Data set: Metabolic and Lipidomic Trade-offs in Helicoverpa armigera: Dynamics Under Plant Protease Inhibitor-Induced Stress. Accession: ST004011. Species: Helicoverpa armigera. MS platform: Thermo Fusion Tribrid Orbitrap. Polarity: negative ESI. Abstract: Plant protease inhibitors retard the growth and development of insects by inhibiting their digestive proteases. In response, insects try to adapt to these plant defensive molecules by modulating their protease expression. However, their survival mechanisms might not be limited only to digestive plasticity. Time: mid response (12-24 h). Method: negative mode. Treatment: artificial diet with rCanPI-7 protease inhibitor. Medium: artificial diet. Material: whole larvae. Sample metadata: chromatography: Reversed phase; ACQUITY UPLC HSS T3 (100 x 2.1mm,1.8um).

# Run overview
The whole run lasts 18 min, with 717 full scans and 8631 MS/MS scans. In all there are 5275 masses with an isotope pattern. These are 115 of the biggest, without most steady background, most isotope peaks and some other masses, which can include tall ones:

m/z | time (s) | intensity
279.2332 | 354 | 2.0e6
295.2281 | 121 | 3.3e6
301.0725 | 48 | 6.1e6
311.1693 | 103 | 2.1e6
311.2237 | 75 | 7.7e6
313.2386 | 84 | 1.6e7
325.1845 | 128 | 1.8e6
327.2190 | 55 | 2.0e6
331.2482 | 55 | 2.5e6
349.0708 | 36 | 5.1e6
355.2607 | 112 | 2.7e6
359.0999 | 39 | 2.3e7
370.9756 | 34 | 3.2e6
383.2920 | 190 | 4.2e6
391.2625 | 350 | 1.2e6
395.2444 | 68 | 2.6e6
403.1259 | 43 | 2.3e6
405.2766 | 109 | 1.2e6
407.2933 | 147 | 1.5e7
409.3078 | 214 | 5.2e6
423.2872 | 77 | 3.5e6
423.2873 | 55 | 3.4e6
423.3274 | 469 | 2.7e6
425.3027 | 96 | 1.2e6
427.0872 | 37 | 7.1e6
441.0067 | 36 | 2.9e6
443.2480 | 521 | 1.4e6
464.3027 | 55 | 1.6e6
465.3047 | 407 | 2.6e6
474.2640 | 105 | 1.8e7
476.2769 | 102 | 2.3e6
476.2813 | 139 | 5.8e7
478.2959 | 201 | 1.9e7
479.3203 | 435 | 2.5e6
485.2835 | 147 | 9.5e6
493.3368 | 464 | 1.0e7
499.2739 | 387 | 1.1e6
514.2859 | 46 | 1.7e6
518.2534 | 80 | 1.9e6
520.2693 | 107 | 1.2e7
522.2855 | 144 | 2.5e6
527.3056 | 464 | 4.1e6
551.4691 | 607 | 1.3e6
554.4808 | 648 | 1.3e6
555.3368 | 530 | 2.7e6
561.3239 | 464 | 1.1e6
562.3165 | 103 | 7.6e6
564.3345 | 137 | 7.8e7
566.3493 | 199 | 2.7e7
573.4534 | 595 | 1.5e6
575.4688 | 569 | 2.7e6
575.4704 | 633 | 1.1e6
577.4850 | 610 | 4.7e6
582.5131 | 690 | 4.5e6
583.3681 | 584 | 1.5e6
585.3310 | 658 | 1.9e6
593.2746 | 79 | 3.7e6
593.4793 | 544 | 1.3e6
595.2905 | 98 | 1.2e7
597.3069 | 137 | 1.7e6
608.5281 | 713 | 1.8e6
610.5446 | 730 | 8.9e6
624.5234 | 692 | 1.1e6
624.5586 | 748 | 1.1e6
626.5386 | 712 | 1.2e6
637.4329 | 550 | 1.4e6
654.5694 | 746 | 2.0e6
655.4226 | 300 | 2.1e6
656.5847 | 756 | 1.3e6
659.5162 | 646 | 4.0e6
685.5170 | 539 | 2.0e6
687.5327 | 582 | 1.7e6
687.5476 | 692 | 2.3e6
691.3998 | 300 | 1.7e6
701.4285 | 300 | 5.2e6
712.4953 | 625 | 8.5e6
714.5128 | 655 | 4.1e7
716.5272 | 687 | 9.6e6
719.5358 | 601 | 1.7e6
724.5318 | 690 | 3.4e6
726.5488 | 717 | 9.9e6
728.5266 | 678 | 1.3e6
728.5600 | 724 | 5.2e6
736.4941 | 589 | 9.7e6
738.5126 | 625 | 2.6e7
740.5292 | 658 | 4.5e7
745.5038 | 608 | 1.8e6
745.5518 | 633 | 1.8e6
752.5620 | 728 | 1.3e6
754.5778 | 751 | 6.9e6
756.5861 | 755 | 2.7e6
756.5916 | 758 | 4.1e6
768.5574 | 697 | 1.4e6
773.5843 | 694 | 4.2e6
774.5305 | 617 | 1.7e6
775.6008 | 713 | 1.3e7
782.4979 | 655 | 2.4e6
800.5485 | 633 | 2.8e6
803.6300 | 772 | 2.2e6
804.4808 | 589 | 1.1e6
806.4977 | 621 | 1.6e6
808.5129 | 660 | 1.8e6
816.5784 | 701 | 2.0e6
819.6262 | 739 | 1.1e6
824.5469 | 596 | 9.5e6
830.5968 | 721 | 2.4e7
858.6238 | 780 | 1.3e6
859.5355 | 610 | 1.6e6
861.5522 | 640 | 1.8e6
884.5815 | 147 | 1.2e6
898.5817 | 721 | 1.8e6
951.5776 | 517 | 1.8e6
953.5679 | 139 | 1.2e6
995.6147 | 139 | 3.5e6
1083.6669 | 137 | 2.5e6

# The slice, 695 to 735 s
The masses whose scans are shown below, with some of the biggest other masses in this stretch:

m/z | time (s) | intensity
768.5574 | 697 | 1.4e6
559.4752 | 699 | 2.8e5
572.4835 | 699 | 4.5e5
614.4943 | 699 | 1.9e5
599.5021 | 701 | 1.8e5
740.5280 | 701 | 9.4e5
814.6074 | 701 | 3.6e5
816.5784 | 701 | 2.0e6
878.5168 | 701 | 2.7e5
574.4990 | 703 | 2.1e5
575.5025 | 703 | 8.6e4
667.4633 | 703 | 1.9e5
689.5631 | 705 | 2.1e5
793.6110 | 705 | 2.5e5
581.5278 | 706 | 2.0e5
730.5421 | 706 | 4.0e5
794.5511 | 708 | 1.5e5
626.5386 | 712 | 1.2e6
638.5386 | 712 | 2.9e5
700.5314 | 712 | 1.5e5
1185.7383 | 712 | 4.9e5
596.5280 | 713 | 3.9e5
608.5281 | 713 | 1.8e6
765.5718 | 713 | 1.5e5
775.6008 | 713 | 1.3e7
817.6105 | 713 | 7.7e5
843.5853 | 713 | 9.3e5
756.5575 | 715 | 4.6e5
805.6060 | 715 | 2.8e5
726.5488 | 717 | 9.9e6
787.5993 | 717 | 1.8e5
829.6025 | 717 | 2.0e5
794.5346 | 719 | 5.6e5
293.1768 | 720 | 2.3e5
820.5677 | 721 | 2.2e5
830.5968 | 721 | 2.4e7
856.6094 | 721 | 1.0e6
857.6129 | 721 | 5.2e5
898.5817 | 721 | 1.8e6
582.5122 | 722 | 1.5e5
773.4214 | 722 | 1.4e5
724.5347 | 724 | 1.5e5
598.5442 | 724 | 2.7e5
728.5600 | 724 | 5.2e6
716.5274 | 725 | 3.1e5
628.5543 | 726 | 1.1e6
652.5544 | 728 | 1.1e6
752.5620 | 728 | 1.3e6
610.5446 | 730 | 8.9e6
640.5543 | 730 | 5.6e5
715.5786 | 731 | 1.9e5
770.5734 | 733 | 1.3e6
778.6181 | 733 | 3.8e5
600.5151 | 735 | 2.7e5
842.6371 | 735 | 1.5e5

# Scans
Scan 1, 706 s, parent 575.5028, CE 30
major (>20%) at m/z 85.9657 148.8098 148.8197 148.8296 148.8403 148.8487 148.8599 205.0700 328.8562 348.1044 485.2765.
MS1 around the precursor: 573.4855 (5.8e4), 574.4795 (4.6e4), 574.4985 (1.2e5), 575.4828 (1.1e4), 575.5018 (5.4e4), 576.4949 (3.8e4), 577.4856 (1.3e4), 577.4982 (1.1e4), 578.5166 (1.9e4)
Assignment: Reads as inorganic or metal-containing ion.

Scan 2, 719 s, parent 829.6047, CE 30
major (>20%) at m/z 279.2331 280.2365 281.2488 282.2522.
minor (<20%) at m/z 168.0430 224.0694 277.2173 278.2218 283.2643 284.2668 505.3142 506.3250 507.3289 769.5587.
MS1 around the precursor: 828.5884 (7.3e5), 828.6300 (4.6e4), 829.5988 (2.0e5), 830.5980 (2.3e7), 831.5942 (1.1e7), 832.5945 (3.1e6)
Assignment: Ion formula probably C43H87N2NaO9P-. Another ion of the same compound would help confirm this.
Annotated peaks:
  283.2643: C18H35O2-
  281.2488: C18H33O2-
  279.2331: C18H31O2-
  277.2173: C18H29O2-

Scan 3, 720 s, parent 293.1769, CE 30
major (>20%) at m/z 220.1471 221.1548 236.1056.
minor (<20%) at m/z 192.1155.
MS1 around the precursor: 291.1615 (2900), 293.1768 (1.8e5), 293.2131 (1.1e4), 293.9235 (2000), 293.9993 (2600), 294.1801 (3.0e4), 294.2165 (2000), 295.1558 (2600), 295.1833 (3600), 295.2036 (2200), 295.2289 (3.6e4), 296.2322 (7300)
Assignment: Precursor ion composition C17H25O4-; no structure assigned.
Annotated peaks:
  236.1056: C13H16O4-•
  221.1548: C14H21O2- (C3H4O2 lost)
  220.1471: C14H20O2-•

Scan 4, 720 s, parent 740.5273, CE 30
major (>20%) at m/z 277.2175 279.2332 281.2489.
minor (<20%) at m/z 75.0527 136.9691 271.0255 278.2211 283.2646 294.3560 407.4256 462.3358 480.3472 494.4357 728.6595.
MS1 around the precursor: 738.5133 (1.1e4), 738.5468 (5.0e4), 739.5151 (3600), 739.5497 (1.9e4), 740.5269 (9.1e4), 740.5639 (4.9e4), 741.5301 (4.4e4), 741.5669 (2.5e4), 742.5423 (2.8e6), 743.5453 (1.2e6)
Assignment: Composition C41H75NO8P-; not identified further. Class: Glycerophospholipids.
Annotated peaks:
  462.3358: C24H49NO5P-
  283.2646: C18H35O2-
  281.2489: C18H33O2-
  279.2332: C18H31O2-
  277.2175: C18H29O2-

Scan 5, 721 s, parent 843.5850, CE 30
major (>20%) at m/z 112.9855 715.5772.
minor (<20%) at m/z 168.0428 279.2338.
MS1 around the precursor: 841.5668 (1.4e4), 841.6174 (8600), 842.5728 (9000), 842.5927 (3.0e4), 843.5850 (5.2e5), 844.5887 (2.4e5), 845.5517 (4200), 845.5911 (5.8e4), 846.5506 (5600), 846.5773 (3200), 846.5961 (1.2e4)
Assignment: Composition C43H85N2NaO10P-; not identified further. Another ion of the same compound would help confirm this.
Annotated peaks:
  112.9855: C2H2NaO4-

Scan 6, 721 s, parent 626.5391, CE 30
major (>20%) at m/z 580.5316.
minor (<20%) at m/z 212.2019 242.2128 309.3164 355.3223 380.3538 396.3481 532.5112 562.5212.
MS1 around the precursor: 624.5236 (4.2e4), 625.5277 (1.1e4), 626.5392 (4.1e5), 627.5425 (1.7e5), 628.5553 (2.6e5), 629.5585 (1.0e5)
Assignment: Composition C37H72NO6-; not identified further. Class: Organooxygen compounds.
Annotated peaks:
  580.5316: C36H70NO4- (CH2O2 lost)
  532.5112: C35H66NO2- (C2H6O4 lost)
  380.3538: C24H46NO2-
  309.3164: C21H41O-

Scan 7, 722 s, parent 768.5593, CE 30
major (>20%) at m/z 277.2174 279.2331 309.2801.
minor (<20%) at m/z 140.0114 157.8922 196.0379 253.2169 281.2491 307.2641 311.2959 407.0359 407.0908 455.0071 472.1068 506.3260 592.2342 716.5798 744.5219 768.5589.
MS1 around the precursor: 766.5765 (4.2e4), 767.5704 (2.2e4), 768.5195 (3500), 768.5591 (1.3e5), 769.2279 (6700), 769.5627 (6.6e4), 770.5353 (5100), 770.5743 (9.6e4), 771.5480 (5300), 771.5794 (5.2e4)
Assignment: Fragments are those of a phosphatidylethanolamine. Mass fits PE 18:2_20:1, C43H80NO8P, as [M-H]-.
Annotated peaks:
  768.5589: precursor
  311.2959: C20H39O2-
  309.2801: C20H37O2-
  281.2491: C18H33O2-
  279.2331: C18H31O2-
  277.2174: C18H29O2-
  253.2169: C16H29O2-

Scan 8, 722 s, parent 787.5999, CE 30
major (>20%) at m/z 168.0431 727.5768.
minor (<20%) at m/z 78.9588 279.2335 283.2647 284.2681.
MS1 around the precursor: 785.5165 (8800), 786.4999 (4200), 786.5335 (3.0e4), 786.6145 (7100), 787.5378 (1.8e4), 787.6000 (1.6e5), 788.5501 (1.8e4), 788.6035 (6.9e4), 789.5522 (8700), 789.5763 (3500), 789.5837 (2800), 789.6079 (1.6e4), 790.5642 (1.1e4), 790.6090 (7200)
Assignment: sphingomyelin; SM 37:2;O2; C42H83N2O6P; [M+HCOO]-. Sum composition; the individual chains are not resolved.
Annotated peaks:
  727.5768: C41H80N2O6P- (C2H4O2 lost)
  168.0431: C4H11NO4P-

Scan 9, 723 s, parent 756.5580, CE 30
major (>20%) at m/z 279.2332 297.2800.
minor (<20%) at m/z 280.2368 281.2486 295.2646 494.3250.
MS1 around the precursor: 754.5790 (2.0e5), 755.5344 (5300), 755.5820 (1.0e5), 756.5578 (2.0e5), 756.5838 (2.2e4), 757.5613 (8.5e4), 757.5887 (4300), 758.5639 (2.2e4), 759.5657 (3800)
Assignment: Level 3: PE 18:2_19:0 | C42H80NO8P | [M-H]-.
Annotated peaks:
  297.2800: C19H37O2-
  281.2486: C18H33O2-
  279.2332: C18H31O2-

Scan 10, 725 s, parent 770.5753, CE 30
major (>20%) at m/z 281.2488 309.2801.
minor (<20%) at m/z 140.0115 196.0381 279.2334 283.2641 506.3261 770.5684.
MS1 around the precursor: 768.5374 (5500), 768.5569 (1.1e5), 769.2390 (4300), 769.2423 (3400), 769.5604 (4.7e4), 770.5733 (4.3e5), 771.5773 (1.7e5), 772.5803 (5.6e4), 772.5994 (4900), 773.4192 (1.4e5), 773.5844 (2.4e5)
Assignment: The fragments point to phosphatidylethanolamine: PE 18:1_20:1, C43H82NO8P, [M-H]-.
Annotated peaks:
  770.5684: precursor
  309.2801: C20H37O2-
  281.2488: C18H33O2-
  279.2334: C18H31O2-

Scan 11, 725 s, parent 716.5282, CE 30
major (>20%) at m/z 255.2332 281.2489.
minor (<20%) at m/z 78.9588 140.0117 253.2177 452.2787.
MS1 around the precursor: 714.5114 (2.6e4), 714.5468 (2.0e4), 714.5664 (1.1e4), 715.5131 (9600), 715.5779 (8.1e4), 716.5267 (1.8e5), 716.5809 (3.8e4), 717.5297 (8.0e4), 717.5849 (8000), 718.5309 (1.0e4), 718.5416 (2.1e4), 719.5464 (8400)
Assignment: PE 16:0_18:1, C39H76NO8P, [M-H]-; phosphatidylethanolamine by its class-specific fragments.
Annotated peaks:
  281.2489: C18H33O2-
  255.2332: C16H31O2-
  140.0117: C2H7NO4P-

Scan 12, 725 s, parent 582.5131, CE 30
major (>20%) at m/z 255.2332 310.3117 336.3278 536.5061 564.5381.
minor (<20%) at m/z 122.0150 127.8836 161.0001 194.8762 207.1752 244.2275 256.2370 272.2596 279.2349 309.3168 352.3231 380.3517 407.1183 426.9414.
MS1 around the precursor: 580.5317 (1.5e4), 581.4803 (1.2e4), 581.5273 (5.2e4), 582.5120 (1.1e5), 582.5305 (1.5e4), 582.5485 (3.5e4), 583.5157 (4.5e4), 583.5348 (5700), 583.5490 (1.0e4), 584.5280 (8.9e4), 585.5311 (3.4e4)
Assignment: Composition C35H68NO5-; not identified further. Class: Sphingolipids.
Annotated peaks:
  536.5061: C34H66NO3- (CH2O2 lost)
  380.3517: C24H46NO2-
  352.3231: C22H42NO2-
  336.3278: C22H42NO-
  310.3117: C20H40NO-
  309.3168: C21H41O-
  272.2596: C16H34NO2-
  255.2332: C16H31O2-
  244.2275: C14H30NO2-
  207.1752: C14H23O-

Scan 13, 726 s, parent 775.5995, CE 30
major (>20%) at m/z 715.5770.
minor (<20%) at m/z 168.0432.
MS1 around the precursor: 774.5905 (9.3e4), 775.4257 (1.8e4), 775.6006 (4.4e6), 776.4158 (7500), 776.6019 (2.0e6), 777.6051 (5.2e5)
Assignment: [M+HCOO]- of SM 36:1;O2, C41H83N2O6P.
Annotated peaks:
  715.5770: C40H80N2O6P- (C2H4O2 lost)
  168.0432: C4H11NO4P-

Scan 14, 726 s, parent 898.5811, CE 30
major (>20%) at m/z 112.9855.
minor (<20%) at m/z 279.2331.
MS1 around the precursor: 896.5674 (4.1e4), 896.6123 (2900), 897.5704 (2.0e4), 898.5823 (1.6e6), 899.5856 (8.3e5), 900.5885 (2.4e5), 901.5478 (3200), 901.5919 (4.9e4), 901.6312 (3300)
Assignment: Composition C46H86NNaO12P-; not identified further. Another ion of the same compound would help confirm this.
Annotated peaks:
  279.2331: C18H31O2-
  112.9855: C2H2NaO4-

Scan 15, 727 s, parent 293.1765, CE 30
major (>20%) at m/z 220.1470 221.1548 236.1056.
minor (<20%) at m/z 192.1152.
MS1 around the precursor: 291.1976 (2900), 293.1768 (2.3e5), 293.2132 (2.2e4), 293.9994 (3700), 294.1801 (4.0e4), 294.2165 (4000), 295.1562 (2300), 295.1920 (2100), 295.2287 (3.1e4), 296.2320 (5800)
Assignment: Formula only (level 4): ion C17H25O4-; adduct uncertain.
Annotated peaks:
  236.1056: C13H16O4-•
  221.1548: C14H21O2- (C3H4O2 lost)
  220.1470: C14H20O2-•

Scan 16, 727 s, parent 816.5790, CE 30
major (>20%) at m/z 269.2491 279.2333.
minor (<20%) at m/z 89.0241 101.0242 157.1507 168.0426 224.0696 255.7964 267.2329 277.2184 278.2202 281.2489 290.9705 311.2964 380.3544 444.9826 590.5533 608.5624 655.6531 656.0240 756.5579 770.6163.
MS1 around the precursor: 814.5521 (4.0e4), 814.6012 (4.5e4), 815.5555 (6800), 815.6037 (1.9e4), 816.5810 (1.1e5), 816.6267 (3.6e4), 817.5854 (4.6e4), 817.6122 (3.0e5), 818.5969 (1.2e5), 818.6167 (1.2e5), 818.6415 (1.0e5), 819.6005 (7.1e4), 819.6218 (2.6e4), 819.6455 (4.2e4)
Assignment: phosphatidylcholine; PC 17:0_18:2; C43H82NO8P; [M+HCOO]-.
Annotated peaks:
  756.5579: C42H79NO8P- (C2H4O2 lost)
  608.5624: C38H74NO4-
  590.5533: C38H72NO3-
  281.2489: C18H33O2-
  279.2333: C18H31O2-
  277.2184: C18H29O2-
  269.2491: C17H33O2-
  101.0242: C4H5O3-
  89.0241: C3H5O3-

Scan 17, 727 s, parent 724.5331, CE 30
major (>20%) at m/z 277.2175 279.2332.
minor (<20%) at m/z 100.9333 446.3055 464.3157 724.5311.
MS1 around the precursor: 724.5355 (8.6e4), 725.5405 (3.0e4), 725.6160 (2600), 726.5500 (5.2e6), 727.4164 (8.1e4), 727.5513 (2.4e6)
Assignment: Composition C41H75NO7P-; not identified further. Class: Glycerophospholipids.
Annotated peaks:
  724.5311: precursor
  464.3157: C23H47NO6P-
  279.2332: C18H31O2-
  277.2175: C18H29O2-

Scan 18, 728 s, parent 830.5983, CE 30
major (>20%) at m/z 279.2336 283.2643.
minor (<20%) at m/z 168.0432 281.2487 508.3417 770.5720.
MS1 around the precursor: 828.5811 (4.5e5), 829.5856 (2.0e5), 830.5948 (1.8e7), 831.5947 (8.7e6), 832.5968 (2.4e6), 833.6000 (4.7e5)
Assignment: Likely formula C44H84NO8P ([M+HCOO]-, ion C45H85NO10P-). Class: Glycerophospholipids.
Annotated peaks:
  770.5720: C43H81NO8P- (C2H4O2 lost)
  508.3417: C25H51NO7P-
  283.2643: C18H35O2-
  281.2487: C18H33O2-
  279.2336: C18H31O2-

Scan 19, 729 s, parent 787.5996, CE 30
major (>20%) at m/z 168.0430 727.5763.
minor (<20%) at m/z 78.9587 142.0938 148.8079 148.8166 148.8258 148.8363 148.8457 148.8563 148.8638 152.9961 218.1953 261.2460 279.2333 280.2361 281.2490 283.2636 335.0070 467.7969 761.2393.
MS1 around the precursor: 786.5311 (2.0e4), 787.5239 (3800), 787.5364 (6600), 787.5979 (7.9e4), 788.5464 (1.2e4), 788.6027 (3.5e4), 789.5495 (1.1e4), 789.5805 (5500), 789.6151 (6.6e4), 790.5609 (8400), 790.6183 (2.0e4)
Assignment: Lipid: SM 37:2;O2 (C42H83N2O6P, [M+HCOO]-). Sum composition; the individual chains are not resolved.
Annotated peaks:
  727.5763: C41H80N2O6P- (C2H4O2 lost)
  281.2490: C18H33O2-
  168.0430: C4H11NO4P-
  78.9587: O3P-

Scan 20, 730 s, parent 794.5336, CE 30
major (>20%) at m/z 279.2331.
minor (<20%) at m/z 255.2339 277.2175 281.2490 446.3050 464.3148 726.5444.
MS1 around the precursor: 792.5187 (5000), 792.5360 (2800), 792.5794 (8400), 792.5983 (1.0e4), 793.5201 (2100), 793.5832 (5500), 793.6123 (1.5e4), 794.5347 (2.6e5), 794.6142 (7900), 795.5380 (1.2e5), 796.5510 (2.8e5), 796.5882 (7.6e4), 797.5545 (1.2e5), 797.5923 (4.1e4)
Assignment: [M-H+HCOONa]- of PE O-36:3, C41H78NO7P. Another ion of the same compound would help confirm this.
Annotated peaks:
  446.3050: C23H45NO5P-
  281.2490: C18H33O2-
  279.2331: C18H31O2-
  277.2175: C18H29O2-

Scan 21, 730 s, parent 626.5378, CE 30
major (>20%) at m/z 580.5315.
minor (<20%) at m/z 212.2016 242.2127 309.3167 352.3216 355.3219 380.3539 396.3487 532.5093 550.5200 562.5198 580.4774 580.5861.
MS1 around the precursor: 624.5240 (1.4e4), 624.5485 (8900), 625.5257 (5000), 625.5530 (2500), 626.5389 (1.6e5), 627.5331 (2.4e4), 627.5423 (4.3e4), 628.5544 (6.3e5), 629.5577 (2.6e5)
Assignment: Composition C37H72NO6-; not identified further.
Annotated peaks:
  580.5315: C36H70NO4- (CH2O2 lost)
  562.5198: C36H68NO3- (CH2O2 + H2O lost)
  532.5093: C35H66NO2- (C2H6O4 lost)
  396.3487: C24H46NO3-
  380.3539: C24H46NO2-

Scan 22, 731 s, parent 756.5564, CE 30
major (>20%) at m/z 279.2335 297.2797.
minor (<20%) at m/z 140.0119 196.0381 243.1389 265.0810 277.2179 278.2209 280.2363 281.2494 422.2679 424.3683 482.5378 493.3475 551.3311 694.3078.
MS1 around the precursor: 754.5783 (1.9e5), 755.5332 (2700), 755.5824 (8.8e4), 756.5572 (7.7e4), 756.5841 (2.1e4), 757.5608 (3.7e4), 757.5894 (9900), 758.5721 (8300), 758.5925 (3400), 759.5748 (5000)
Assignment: phosphatidylethanolamine; PE 18:2_19:0; C42H80NO8P; [M-H]-.
Annotated peaks:
  297.2797: C19H37O2-
  281.2494: C18H33O2-
  279.2335: C18H31O2-
  277.2179: C18H29O2-

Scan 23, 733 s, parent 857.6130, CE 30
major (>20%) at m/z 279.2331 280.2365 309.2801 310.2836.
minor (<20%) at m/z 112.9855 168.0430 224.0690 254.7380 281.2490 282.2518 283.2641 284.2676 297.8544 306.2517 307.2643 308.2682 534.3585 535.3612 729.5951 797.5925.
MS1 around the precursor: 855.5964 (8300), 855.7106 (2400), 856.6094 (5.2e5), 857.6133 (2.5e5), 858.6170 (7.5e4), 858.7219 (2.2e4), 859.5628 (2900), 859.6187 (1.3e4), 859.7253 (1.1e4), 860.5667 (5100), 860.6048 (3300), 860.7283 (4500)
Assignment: Likely the lipid PC 38:3 (C46H86NO8P, [M+HCOO]-). The selected precursor is its M+1 isotope peak.

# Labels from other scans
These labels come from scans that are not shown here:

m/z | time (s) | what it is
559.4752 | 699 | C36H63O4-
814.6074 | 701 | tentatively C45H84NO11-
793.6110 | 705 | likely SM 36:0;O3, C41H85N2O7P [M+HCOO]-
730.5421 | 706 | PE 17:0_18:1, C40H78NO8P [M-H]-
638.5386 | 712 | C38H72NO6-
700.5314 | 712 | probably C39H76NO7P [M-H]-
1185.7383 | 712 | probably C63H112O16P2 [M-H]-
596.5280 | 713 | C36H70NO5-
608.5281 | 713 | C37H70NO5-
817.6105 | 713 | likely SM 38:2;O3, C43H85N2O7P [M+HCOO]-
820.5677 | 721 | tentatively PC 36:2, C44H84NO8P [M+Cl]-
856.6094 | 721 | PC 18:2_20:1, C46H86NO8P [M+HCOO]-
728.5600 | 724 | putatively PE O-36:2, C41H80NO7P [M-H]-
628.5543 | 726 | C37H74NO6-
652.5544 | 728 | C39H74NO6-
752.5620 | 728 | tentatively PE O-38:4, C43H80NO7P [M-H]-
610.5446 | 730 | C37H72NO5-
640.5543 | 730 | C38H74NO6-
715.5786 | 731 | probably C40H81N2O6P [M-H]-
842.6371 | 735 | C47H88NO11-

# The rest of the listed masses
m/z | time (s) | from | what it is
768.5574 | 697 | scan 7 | PE 18:2_20:1, C43H80NO8P [M-H]-
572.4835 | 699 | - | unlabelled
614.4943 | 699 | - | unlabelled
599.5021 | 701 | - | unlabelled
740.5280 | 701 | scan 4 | C41H75NO8P-
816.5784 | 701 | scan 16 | PC 17:0_18:2, C43H82NO8P [M+HCOO]-
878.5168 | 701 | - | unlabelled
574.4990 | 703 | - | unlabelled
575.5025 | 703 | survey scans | probably an isotope peak of 574.4990
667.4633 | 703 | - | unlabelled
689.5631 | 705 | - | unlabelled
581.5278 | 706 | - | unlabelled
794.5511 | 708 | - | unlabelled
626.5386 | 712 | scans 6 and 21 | C37H72NO6-
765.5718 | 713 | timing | probably [M+Cl]- of the molecule that gives 775.6008 (SM 36:1;O2)
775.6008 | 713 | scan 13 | SM 36:1;O2, C41H83N2O6P [M+HCOO]-
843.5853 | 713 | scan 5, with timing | probably [M+HCOO+HCOONa]- of the molecule that gives 775.6008 (SM 36:1;O2)
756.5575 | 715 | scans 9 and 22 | PE 18:2_19:0, C42H80NO8P [M-H]-
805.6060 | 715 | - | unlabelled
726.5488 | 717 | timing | probably [M-H]- of the molecule that gives 794.5346 (likely PE O-36:3)
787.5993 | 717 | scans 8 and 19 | SM 37:2;O2, C42H83N2O6P [M+HCOO]-
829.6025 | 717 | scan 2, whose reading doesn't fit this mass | unlabelled
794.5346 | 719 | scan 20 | likely PE O-36:3, C41H78NO7P [M-H+HCOONa]-
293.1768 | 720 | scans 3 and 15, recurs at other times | C17H25O4- (perhaps background, or a peak's tail)
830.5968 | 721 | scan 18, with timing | probably [M+HCOO]- of the molecule that gives 820.5677 (tentatively PC 36:2)
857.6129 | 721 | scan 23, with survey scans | probably an isotope peak of 856.6094
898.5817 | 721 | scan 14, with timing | probably C46H86NNaO12P-, though it may just be [M+CF3COO]- of the molecule that gives 820.5677 (tentatively PC 36:2)
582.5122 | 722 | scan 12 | C35H68NO5-
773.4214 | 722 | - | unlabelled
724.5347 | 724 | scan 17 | C41H75NO7P-
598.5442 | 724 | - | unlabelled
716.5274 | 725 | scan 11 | PE 16:0_18:1, C39H76NO8P [M-H]-
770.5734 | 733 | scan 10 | PE 18:1_20:1, C43H82NO8P [M-H]-
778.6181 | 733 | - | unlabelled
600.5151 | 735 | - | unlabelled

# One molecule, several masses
- At 713 s, 3 masses probably come from one molecule, SM 36:1;O2 (C41H83N2O6P): 775.6008 [M+HCOO]-, 765.5718 [M+Cl]- and 843.5853 [M+HCOO+HCOONa]-.
- At 719 s, 2 masses probably come from one molecule, likely PE O-36:3 (C41H78NO7P): 794.5346 [M-H+HCOONa]- and 726.5488 [M-H]-.
- At 721 s, 2 masses probably come from one molecule, tentatively PC 36:2 (C44H84NO8P): 820.5677 [M+Cl]- and 830.5968 [M+HCOO]-.